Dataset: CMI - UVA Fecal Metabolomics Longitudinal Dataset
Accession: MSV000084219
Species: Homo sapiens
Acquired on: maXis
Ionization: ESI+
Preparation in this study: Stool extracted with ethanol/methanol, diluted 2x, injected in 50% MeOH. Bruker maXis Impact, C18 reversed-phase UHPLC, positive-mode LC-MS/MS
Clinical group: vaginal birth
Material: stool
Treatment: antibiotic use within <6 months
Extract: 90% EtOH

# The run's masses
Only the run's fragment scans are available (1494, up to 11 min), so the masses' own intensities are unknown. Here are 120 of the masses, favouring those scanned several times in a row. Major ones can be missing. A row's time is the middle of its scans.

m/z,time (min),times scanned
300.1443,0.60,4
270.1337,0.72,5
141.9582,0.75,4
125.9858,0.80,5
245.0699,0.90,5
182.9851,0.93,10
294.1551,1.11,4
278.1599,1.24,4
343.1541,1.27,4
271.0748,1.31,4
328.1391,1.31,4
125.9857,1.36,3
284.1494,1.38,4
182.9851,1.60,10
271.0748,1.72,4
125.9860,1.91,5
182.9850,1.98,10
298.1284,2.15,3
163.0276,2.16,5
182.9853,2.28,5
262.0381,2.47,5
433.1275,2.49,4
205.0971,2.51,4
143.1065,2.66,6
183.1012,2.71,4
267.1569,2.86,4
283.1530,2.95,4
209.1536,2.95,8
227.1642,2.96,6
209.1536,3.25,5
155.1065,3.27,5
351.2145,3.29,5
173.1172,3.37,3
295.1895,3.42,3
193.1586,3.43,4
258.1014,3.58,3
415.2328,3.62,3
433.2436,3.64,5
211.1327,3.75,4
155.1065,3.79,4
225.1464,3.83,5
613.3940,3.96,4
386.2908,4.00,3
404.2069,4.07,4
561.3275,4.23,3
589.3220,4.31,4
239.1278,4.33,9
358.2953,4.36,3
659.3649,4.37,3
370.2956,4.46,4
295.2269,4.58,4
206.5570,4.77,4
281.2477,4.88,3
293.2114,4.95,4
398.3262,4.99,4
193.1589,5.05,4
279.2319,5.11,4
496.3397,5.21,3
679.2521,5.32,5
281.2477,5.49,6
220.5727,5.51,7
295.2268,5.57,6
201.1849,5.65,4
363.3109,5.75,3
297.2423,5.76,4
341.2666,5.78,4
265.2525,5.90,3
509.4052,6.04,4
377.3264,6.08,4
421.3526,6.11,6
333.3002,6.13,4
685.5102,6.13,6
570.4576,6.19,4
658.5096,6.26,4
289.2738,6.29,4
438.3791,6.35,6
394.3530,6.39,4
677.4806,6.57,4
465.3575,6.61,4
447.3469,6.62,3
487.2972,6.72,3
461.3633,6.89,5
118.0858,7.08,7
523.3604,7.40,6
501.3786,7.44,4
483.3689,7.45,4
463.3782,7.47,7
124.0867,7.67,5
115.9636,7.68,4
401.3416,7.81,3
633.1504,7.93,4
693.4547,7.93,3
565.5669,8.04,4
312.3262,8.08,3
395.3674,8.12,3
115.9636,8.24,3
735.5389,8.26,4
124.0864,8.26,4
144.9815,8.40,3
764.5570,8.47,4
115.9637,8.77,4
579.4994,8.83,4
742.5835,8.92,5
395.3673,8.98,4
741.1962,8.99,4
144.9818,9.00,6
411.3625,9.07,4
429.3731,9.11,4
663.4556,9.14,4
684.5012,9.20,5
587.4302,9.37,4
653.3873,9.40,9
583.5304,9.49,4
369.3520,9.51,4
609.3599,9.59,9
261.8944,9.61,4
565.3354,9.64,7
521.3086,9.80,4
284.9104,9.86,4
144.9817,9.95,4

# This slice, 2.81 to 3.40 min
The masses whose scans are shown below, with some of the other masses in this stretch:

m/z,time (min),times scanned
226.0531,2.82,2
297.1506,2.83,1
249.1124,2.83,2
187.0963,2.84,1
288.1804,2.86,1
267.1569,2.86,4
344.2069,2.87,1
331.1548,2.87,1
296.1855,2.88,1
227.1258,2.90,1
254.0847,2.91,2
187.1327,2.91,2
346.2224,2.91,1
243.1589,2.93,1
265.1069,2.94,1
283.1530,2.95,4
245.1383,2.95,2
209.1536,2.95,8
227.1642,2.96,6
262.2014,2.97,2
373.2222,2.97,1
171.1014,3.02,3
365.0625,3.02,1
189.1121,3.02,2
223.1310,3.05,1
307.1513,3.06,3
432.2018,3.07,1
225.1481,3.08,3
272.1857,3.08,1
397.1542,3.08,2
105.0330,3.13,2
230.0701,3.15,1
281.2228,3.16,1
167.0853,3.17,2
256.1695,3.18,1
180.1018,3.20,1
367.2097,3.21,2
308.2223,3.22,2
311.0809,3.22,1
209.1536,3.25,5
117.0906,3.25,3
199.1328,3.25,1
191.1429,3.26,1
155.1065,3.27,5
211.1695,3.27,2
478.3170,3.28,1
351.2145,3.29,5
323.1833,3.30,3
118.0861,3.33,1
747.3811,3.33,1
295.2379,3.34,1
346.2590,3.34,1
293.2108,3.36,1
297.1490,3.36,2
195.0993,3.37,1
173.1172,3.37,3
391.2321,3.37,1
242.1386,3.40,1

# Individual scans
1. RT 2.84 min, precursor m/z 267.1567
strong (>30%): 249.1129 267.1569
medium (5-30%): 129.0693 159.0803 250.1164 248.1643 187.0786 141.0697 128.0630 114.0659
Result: Fragments with one fitting formula: 114.0659 C4H8N3O+. Formula: undetermined. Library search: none.

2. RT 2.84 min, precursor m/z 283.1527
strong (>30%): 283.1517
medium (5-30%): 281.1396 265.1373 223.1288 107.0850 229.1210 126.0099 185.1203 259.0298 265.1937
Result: Neutral losses: 3 H2O to 229.1210. Fragments with one fitting formula: 107.0850 C8H11+. Formula: undetermined. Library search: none.

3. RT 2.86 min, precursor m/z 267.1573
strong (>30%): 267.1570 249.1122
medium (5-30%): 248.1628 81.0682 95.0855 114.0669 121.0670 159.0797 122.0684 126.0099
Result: Fragments with one fitting formula: 95.0855 C7H11+. Formula: undetermined. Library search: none.

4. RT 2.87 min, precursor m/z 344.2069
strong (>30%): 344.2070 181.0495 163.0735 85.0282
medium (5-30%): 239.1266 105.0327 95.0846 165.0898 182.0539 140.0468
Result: Lipid: CAR 10:2;O2 (C17H29NO6, [M+H]+).
Peak formulas, by exact mass:
  344.2070 precursor
  239.1266 C13H19O4+
  181.0495 C9H9O4+
  165.0898 C10H13O2+
  140.0468 C7H8O3+•
  105.0327 C7H5O+
  95.0846 C7H11+
  85.0282 C4H5O2+

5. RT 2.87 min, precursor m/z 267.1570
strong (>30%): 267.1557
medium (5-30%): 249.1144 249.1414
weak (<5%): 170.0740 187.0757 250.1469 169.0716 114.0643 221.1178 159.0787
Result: Fragments with one fitting formula: 169.0716 C6H9N4O2+. Formula: undetermined. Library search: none.

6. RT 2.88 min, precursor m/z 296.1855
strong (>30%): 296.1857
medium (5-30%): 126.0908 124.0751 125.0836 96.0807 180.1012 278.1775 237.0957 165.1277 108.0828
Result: C16H26NO4+; most likely C16H25NO4 as [M+H]+. No structure assigned.
Peak formulas, by exact mass:
  296.1857 precursor
  180.1012 C10H14NO2+
  165.1277 C11H17O+
  126.0908 C7H12NO+
  124.0751 C7H10NO+
  96.0807 C6H10N+

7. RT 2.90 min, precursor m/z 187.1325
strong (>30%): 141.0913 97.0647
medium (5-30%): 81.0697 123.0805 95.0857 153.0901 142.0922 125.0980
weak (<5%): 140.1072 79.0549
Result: C10H19O3+; most likely C10H18O3 as [M+H]+. No structure assigned.
Peak formulas, by exact mass:
  153.0901 C9H13O2+
  141.0913 C8H13O2+ (C2H6O lost)
  123.0805 C8H11O+
  97.0647 C6H9O+ (C4H10O2 lost)
  95.0857 C7H11+ (C3H8O3 lost)
  81.0697 C6H9+
  79.0549 C6H7+
Candidates for C10H18O3 [M+H]+, with the chance of each:
  ethyl 3-(oxan-3-yl)propanoate, CCOC(=O)CCC1CCCOC1 (0.09)
  ethyl 2-(2-methyloxan-4-yl)acetate, CCOC(=O)CC1CCOC(C)C1 (0.04)
  other (0.87)

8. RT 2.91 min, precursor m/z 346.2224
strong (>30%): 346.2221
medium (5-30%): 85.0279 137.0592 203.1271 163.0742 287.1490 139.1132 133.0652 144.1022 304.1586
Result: Lipid: CAR 10:1;O2 (C17H31NO6, [M+H]+).
Peak formulas, by exact mass:
  346.2221 precursor
  287.1490 C14H23O6+ (C3H9N lost)
  203.1271 C10H19O4+
  163.0742 C10H11O2+
  144.1022 C7H14NO2+
  137.0592 C8H9O2+
  133.0652 C9H9O+
  85.0279 C4H5O2+

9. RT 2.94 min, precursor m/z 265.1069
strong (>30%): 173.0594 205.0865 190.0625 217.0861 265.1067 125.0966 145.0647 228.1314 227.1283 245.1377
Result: Composition C14H17O5+; not identified further.
Peak formulas, by exact mass:
  265.1067 precursor
  217.0861 C13H13O3+ (CH4O2 lost)
  190.0625 C11H10O3+•
  173.0594 C11H9O2+ (C3H8O3 lost)
  145.0647 C10H9O+
  125.0966 C8H13O+
Candidates for C14H16O5 [M+H]+, with the chance of each:
  Scytalol D, COc1cc(O)c2c(c1)C(O)C(CC(C)=O)CC2=O (0.06)
  COC1=CC(=O)C2CC=CC(CC(=O)O)C2(C)C1=O (0.05)
  C=CC1C2C(=O)C3(OC)OCC1C3C=C2C(=O)OC (0.04)
  other (0.85)

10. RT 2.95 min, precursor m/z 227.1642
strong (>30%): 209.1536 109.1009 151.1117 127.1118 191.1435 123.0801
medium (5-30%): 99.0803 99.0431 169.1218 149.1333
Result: Composition C13H23O3+; not identified further.
Peak formulas, by exact mass:
  209.1536 C13H21O2+ (H2O lost)
  191.1435 C13H19O+ (2 H2O lost)
  169.1218 C10H17O2+ (C3H6O lost)
  151.1117 C10H15O+ (C3H8O2 lost)
  127.1118 C8H15O+
  123.0801 C8H11O+
  109.1009 C8H13+
  99.0803 C6H11O+
  99.0431 C5H7O2+

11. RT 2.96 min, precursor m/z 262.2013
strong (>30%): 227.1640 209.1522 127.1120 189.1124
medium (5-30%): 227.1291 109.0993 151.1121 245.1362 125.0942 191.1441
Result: Composition C13H28NO4+; not identified further. Another ion of the same compound would help confirm this.
Peak formulas, by exact mass:
  227.1640 C13H23O3+ (H2O + NH3 lost)
  209.1522 C13H21O2+ (2 H2O + NH3 lost)
  189.1124 C9H17O4+ (C4H11N lost)
  151.1121 C10H15O+
  127.1120 C8H15O+

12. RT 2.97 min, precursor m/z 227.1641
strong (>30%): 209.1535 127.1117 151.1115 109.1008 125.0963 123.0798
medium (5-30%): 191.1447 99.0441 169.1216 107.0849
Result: Composition C13H23O3+; not identified further.
Peak formulas, by exact mass:
  209.1535 C13H21O2+ (H2O lost)
  169.1216 C10H17O2+ (C3H6O lost)
  151.1115 C10H15O+ (C3H8O2 lost)
  127.1117 C8H15O+
  125.0963 C8H13O+
  123.0798 C8H11O+
  109.1008 C8H13+
  107.0849 C8H11+
  99.0441 C5H7O2+

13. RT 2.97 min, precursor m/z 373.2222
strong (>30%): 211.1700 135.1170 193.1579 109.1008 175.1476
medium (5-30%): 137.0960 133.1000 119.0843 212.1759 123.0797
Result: C19H32O7, [M+H]+, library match (level 2). SMILES O1C(CO)C(O)C(O)C(O)C1OC(C)CCC1=C(C)CC(=O)CC1(C)C The isomer 3,5,5-Trimethyl-4-[3-(beta-D-glucopyranosyloxy)butyl]-2-cyclohexene-1-one (CC1=CC(=O)CC(C)(C)C1CCC(C)OC1OC(CO)C(O)C(O)C1O) fits about as well.
Peak formulas, by exact mass:
  193.1579 C13H21O+
  175.1476 C13H19+
  137.0960 C9H13O+
  135.1170 C10H15+
  133.1000 C10H13+
  123.0797 C8H11O+
  119.0843 C9H11+
  109.1008 C8H13+

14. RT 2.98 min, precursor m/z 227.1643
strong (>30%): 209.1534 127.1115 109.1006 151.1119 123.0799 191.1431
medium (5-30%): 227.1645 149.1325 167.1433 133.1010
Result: Composition C13H23O3+; not identified further.
Peak formulas, by exact mass:
  227.1645 precursor
  209.1534 C13H21O2+ (H2O lost)
  191.1431 C13H19O+ (2 H2O lost)
  167.1433 C11H19O+ (C2H4O2 lost)
  151.1119 C10H15O+ (C3H8O2 lost)
  149.1325 C11H17+ (C2H6O3 lost)
  133.1010 C10H13+
  127.1115 C8H15O+
  123.0799 C8H11O+
  109.1006 C8H13+

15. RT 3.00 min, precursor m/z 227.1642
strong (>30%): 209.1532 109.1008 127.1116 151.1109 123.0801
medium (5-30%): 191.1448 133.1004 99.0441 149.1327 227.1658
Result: Composition C13H23O3+; not identified further.
Peak formulas, by exact mass:
  227.1658 precursor
  209.1532 C13H21O2+ (H2O lost)
  151.1109 C10H15O+ (C3H8O2 lost)
  149.1327 C11H17+ (C2H6O3 lost)
  133.1004 C10H13+
  127.1116 C8H15O+
  123.0801 C8H11O+
  109.1008 C8H13+
  99.0441 C5H7O2+

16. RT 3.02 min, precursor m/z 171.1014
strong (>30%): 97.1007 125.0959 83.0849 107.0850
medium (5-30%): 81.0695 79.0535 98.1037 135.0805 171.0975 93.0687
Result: Composition C9H15O3+; not identified further.
Peak formulas, by exact mass:
  135.0805 C9H11O+ (2 H2O lost)
  125.0959 C8H13O+ (CH2O2 lost)
  107.0850 C8H11+ (CH2O2 + H2O lost)
  97.1007 C7H13+ (C2H2O3 lost)
  93.0687 C7H9+ (C2H6O3 lost)
  83.0849 C6H11+ (C3H4O3 lost)
  81.0695 C6H9+ (C3H6O3 lost)
  79.0535 C6H7+ (C3H8O3 lost)

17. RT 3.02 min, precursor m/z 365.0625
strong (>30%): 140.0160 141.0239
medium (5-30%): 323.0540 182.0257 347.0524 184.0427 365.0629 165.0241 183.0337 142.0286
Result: C16H17N2O4S2+; most likely C16H16N2O4S2 as [M+H]+. No structure assigned. Class: Benzene and substituted derivatives.
Peak formulas, by exact mass:
  365.0629 precursor
  184.0427 C8H10NO2S+
  182.0257 C8H8NO2S+
  141.0239 C6H7NOS+•
  140.0160 C6H6NOS+

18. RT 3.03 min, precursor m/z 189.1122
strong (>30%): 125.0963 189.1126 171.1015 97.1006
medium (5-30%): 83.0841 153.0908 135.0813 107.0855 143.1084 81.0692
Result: Azelaic acid, C9H16O4, [M+H]+, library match (level 2). SMILES O=C(O)CCCCCCCC(=O)O In shorthand, FA 9:1;O2.
Peak formulas, by exact mass:
  189.1126 precursor
  171.1015 C9H15O3+ (H2O lost)
  153.0908 C9H13O2+ (2 H2O lost)
  125.0963 C8H13O+ (CH2O2 + H2O lost)
  107.0855 C8H11+
  97.1006 C7H13+ (C2H4O4 lost)

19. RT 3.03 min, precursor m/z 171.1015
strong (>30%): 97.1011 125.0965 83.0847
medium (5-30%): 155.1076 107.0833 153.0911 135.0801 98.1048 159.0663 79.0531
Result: Elutes with scan 18, and together they fit one molecule, C9H16O4, as [M+H]+ there and [M+H-H2O]+ here. That would make the ion C9H15O3+.
Peak formulas, by exact mass:
  153.0911 C9H13O2+ (H2O lost)
  135.0801 C9H11O+ (2 H2O lost)
  125.0965 C8H13O+ (CH2O2 lost)
  97.1011 C7H13+ (C2H2O3 lost)
  83.0847 C6H11+ (C3H4O3 lost)
  79.0531 C6H7+ (C3H8O3 lost)
Candidates for C9H14O3 [M+H]+, with the chance of each:
  3-butyl-3-methyloxolane-2,5-dione, CCCCC1(C)CC(=O)OC1=O (0.06)
  4-butyloxane-2,6-dione, CCCCC1CC(=O)OC(=O)C1 (0.04)
  other (0.90)

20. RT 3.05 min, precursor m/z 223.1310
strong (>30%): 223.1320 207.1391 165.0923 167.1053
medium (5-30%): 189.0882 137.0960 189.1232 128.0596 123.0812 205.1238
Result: Fragments with one fitting formula: 137.0960 C9H13O+. Formula: undetermined. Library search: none.

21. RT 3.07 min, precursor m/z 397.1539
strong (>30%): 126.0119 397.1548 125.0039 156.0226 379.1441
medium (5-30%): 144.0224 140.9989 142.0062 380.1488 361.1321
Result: Candidate ion formulas, none certain: C17H25N4O5S+ 0.21. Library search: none.

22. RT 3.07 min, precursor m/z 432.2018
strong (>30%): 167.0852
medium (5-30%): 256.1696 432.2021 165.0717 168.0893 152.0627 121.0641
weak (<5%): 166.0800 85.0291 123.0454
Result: Neutral losses: C6H8O6 to 256.1696. Fragments with one fitting formula: 121.0641 C8H9O+. Formula: undetermined. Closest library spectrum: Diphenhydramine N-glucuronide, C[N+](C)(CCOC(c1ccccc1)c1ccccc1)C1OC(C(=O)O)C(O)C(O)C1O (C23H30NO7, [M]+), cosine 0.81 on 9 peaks; too weak to name it.

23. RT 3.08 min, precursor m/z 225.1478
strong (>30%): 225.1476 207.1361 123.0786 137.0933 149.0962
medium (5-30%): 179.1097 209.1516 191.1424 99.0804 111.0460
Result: Composition C13H21O3+; not identified further. This scan alone may not settle the call.

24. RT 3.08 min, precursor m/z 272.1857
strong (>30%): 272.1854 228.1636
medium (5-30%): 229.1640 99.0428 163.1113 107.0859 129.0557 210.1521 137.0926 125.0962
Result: Best ion formula, uncertain: C14H26NO4+. This scan alone may not settle the call.

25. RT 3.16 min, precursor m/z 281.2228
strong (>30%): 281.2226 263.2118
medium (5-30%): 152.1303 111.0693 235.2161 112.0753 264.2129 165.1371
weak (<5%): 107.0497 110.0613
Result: C16H29N2O2+; most likely C16H28N2O2 as [M+H]+. No structure assigned. This scan alone may not settle the call.
Peak formulas, by exact mass:
  281.2226 precursor
  263.2118 C16H27N2O+ (H2O lost)
  235.2161 C15H27N2+ (CH2O2 lost)
  112.0753 C6H10NO+
  107.0497 C7H7O+

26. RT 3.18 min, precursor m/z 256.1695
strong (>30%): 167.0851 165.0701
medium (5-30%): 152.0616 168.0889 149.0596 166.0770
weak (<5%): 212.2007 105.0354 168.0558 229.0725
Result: Composition C17H22NO+; not identified further. Class: Benzene and substituted derivatives.
Peak formulas, by exact mass:
  167.0851 C13H11+ (C4H11NO lost)
  152.0616 C12H8+•

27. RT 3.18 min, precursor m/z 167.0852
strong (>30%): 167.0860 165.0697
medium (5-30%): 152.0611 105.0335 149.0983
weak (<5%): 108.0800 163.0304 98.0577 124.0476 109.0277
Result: Best ion formula, uncertain: C13H11+.

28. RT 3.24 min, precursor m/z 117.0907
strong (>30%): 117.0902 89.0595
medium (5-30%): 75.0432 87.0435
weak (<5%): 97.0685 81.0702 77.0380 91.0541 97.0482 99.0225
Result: C6H13O2+; most likely C6H12O2 as [M+H]+. No structure assigned.
Peak formulas, by exact mass:
  117.0902 precursor
  89.0595 C4H9O2+ (C2H4 lost)
  87.0435 C4H7O2+ (C2H6 lost)
  81.0702 C6H9+ (2 H2O lost)
  75.0432 C3H7O2+ (C3H6 lost)
Candidates for C6H12O2 [M+H]+, with the chance of each:
  hexanoate, CCCCCC(=O)O (0.37)
  4-Methylvaleric acid, CC(C)CCC(=O)O (0.07)
  2-Methylvaleric Acid, CCCC(C)C(=O)O (0.04)
  2,2-dimethylbutyric acid, CCC(C)(C)C(=O)O (0.03)
  2-ethylbutyric acid, CCC(CC)C(=O)O (0.03)
  other (0.46)

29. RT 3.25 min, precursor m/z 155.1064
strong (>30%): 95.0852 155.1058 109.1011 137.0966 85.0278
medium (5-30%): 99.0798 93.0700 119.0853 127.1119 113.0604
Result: C9H15O2+; most likely C9H14O2 as [M+H]+. No structure assigned.
Peak formulas, by exact mass:
  155.1058 precursor
  137.0966 C9H13O+ (H2O lost)
  127.1119 C8H15O+ (CO lost)
  119.0853 C9H11+ (2 H2O lost)
  113.0604 C6H9O2+ (C3H6 lost)
  109.1011 C8H13+ (CH2O2 lost)
  99.0798 C6H11O+ (C3H4O lost)
  95.0852 C7H11+ (C2H4O2 lost)
  93.0700 C7H9+ (C2H6O2 lost)
  85.0278 C4H5O2+ (C5H10 lost)
Candidates for C9H14O2 [M+H]+, with the chance of each:
  5-pent-1-enyloxolan-2-one, CCCC=CC1CCC(=O)O1 (0.14)
  5-(3-methylbut-1-enyl)oxolan-2-one, CC(C)C=CC1CCC(=O)O1 (0.04)
  other (0.82)

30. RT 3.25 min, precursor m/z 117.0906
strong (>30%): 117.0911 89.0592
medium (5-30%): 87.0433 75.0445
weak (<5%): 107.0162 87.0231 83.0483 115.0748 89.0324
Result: C6H13O2+; most likely C6H12O2 as [M+H]+. No structure assigned.
Peak formulas, by exact mass:
  117.0911 precursor
  89.0592 C4H9O2+ (C2H4 lost)
  87.0433 C4H7O2+ (C2H6 lost)
  83.0483 C5H7O+
  75.0445 C3H7O2+ (C3H6 lost)
Candidates for C6H12O2 [M+H]+, with the chance of each:
  hexanoate, CCCCCC(=O)O (0.37)
  4-Methylvaleric acid, CC(C)CCC(=O)O (0.07)
  2-Methylvaleric Acid, CCCC(C)C(=O)O (0.04)
  2,2-dimethylbutyric acid, CCC(C)(C)C(=O)O (0.03)
  2-ethylbutyric acid, CCC(CC)C(=O)O (0.03)
  other (0.46)

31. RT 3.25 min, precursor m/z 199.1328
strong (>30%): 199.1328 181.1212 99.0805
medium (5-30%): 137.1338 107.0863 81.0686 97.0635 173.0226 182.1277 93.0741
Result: Composition C11H19O3+; not identified further.
Peak formulas, by exact mass:
  199.1328 precursor
  181.1212 C11H17O2+ (H2O lost)
  107.0863 C8H11+ (C3H8O3 lost)
  99.0805 C6H11O+

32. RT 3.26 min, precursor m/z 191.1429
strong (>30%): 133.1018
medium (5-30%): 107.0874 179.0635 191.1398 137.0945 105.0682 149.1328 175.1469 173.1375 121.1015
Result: Best ion formula, uncertain: C13H19O+.
Peak formulas, by exact mass:
  149.1328 C11H17+ (C2H2O lost)
  133.1018 C10H13+ (C3H6O lost)
  121.1015 C9H13+ (C4H6O lost)
Candidates for C13H18O [M+H]+, with the chance of each:
  4-(2,4,4-trimethylcyclohexa-1,5-dien-1-yl)but-3-en-2-one, CC(=O)C=CC1=C(C)CC(C)(C)C=C1 (0.14)
  4-(2,3,4-trimethylcyclohexa-1,3-dien-1-yl)but-3-en-2-one, CC(=O)C=CC1=C(C)C(C)=C(C)CC1 (0.04)
  4-(5-methylcyclohepta-1,3,6-trien-1-yl)pentan-2-one, CC(=O)CC(C)C1=CC=CC(C)C=C1 (0.04)
  other (0.78)

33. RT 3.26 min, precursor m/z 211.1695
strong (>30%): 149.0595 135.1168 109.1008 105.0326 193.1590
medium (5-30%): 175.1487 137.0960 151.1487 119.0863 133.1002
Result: C13H23O2+; most likely C13H22O2 as [M+H]+. No structure assigned.
Peak formulas, by exact mass:
  193.1590 C13H21O+ (H2O lost)
  175.1487 C13H19+ (2 H2O lost)
  151.1487 C11H19+ (C2H4O2 lost)
  137.0960 C9H13O+ (C4H10O lost)
  135.1168 C10H15+ (C3H8O2 lost)
  133.1002 C10H13+
  109.1008 C8H13+

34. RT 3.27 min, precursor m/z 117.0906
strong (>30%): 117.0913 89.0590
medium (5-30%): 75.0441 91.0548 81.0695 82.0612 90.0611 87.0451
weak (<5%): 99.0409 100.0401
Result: C6H13O2+; most likely C6H12O2 as [M+H]+. No structure assigned.
Peak formulas, by exact mass:
  117.0913 precursor
  89.0590 C4H9O2+ (C2H4 lost)
  81.0695 C6H9+ (2 H2O lost)
  75.0441 C3H7O2+ (C3H6 lost)
Candidates for C6H12O2 [M+H]+, with the chance of each:
  hexanoate, CCCCCC(=O)O (0.22)
  4-Methylvaleric acid, CC(C)CCC(=O)O (0.11)
  2-Methylvaleric Acid, CCCC(C)C(=O)O (0.08)
  2-ethylbutyric acid, CCC(CC)C(=O)O (0.06)
  Methyl pentanoate, CCCCC(=O)OC (0.04)
  other (0.49)

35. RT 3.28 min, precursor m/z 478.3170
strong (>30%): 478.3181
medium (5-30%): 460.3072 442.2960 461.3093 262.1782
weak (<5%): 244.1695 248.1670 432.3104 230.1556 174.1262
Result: Composition C27H44NO6+; not identified further. This scan alone may not settle the call.

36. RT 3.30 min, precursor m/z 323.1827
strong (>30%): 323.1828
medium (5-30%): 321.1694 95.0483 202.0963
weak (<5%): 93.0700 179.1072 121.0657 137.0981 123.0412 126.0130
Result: Fragments with one fitting formula: 93.0700 C7H9+. Formula: undetermined. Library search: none.

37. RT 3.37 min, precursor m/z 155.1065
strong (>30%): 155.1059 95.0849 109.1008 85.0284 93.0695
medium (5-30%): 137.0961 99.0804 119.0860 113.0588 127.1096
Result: C9H15O2+; most likely C9H14O2 as [M+H]+. No structure assigned.
Peak formulas, by exact mass:
  155.1059 precursor
  137.0961 C9H13O+ (H2O lost)
  119.0860 C9H11+ (2 H2O lost)
  113.0588 C6H9O2+ (C3H6 lost)
  109.1008 C8H13+ (CH2O2 lost)
  99.0804 C6H11O+ (C3H4O lost)
  95.0849 C7H11+ (C2H4O2 lost)
  93.0695 C7H9+ (C2H6O2 lost)
  85.0284 C4H5O2+ (C5H10 lost)
Candidates for C9H14O2 [M+H]+, with the chance of each:
  5-pent-1-enyloxolan-2-one, CCCC=CC1CCC(=O)O1 (0.07)
  5-(3-methylbut-1-enyl)oxolan-2-one, CC(C)C=CC1CCC(=O)O1 (0.04)
  other (0.89)

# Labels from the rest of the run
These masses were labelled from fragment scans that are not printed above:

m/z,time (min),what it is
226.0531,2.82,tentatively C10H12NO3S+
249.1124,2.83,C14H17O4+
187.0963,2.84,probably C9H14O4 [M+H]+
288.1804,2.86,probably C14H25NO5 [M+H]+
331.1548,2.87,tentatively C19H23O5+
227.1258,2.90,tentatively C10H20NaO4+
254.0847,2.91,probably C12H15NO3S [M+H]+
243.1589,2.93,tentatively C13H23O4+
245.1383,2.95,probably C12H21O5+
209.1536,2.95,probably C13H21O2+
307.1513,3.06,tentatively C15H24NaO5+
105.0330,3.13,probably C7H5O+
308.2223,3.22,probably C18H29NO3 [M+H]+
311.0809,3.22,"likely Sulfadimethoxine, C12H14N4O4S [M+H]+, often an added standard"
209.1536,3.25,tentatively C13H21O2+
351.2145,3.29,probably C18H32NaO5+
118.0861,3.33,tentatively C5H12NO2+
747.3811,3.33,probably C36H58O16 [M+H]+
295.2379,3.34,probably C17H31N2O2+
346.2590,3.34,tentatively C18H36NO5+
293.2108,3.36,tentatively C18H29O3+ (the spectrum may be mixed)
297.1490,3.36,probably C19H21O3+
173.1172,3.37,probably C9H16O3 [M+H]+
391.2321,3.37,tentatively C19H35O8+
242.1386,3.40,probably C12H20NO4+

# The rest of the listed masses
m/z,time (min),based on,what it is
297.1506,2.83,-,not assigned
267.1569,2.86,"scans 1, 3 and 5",not assigned
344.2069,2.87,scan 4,"CAR 10:2;O2, C17H29NO6 [M+H]+"
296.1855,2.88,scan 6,probably C16H25NO4 [M+H]+
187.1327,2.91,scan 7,probably C10H18O3 [M+H]+
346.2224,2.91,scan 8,"CAR 10:1;O2, C17H31NO6 [M+H]+"
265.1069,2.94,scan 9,C14H17O5+
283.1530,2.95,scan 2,not assigned
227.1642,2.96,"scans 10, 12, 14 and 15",C13H23O3+
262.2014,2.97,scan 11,probably C13H28NO4+
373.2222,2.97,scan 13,"putatively CC1=C(CCC(C)OC2OC(CO)C(O)C(O)C2O)C(C)(C)CC(=O)C1 or an isomer, C19H32O7 [M+H]+"
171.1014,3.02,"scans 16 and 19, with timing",probably [M+H-H2O]+ of the molecule that gives 189.1121 (putatively Azelaic acid)
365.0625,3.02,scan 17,probably C16H16N2O4S2 [M+H]+
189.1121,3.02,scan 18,"putatively Azelaic acid, C9H16O4 [M+H]+"
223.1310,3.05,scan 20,not assigned
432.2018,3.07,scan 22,not assigned
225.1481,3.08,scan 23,probably C13H21O3+
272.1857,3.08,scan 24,tentatively C14H26NO4+
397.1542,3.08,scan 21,not assigned
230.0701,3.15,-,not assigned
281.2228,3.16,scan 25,probably C16H28N2O2 [M+H]+
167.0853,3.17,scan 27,tentatively C13H11+
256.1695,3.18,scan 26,C17H22NO+
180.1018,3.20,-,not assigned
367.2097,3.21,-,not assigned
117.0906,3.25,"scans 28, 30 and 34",probably C6H12O2 [M+H]+
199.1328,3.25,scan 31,C11H19O3+
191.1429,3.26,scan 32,tentatively C13H19O+
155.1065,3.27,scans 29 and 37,probably C9H14O2 [M+H]+
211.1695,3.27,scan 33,probably C13H22O2 [M+H]+
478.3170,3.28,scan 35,probably C27H44NO6+
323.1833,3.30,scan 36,not assigned
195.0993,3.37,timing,probably [M+Na]+ of the molecule that gives 173.1172 (C9H16O3)

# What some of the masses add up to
- At 3.02 min, 2 masses probably come from one molecule, putatively Azelaic acid (C9H16O4): 189.1121 [M+H]+ and 171.1014 [M+H-H2O]+.
- At 3.37 min, 2 masses probably come from one molecule, C9H16O3: 173.1172 [M+H]+ and 195.0993 [M+Na]+.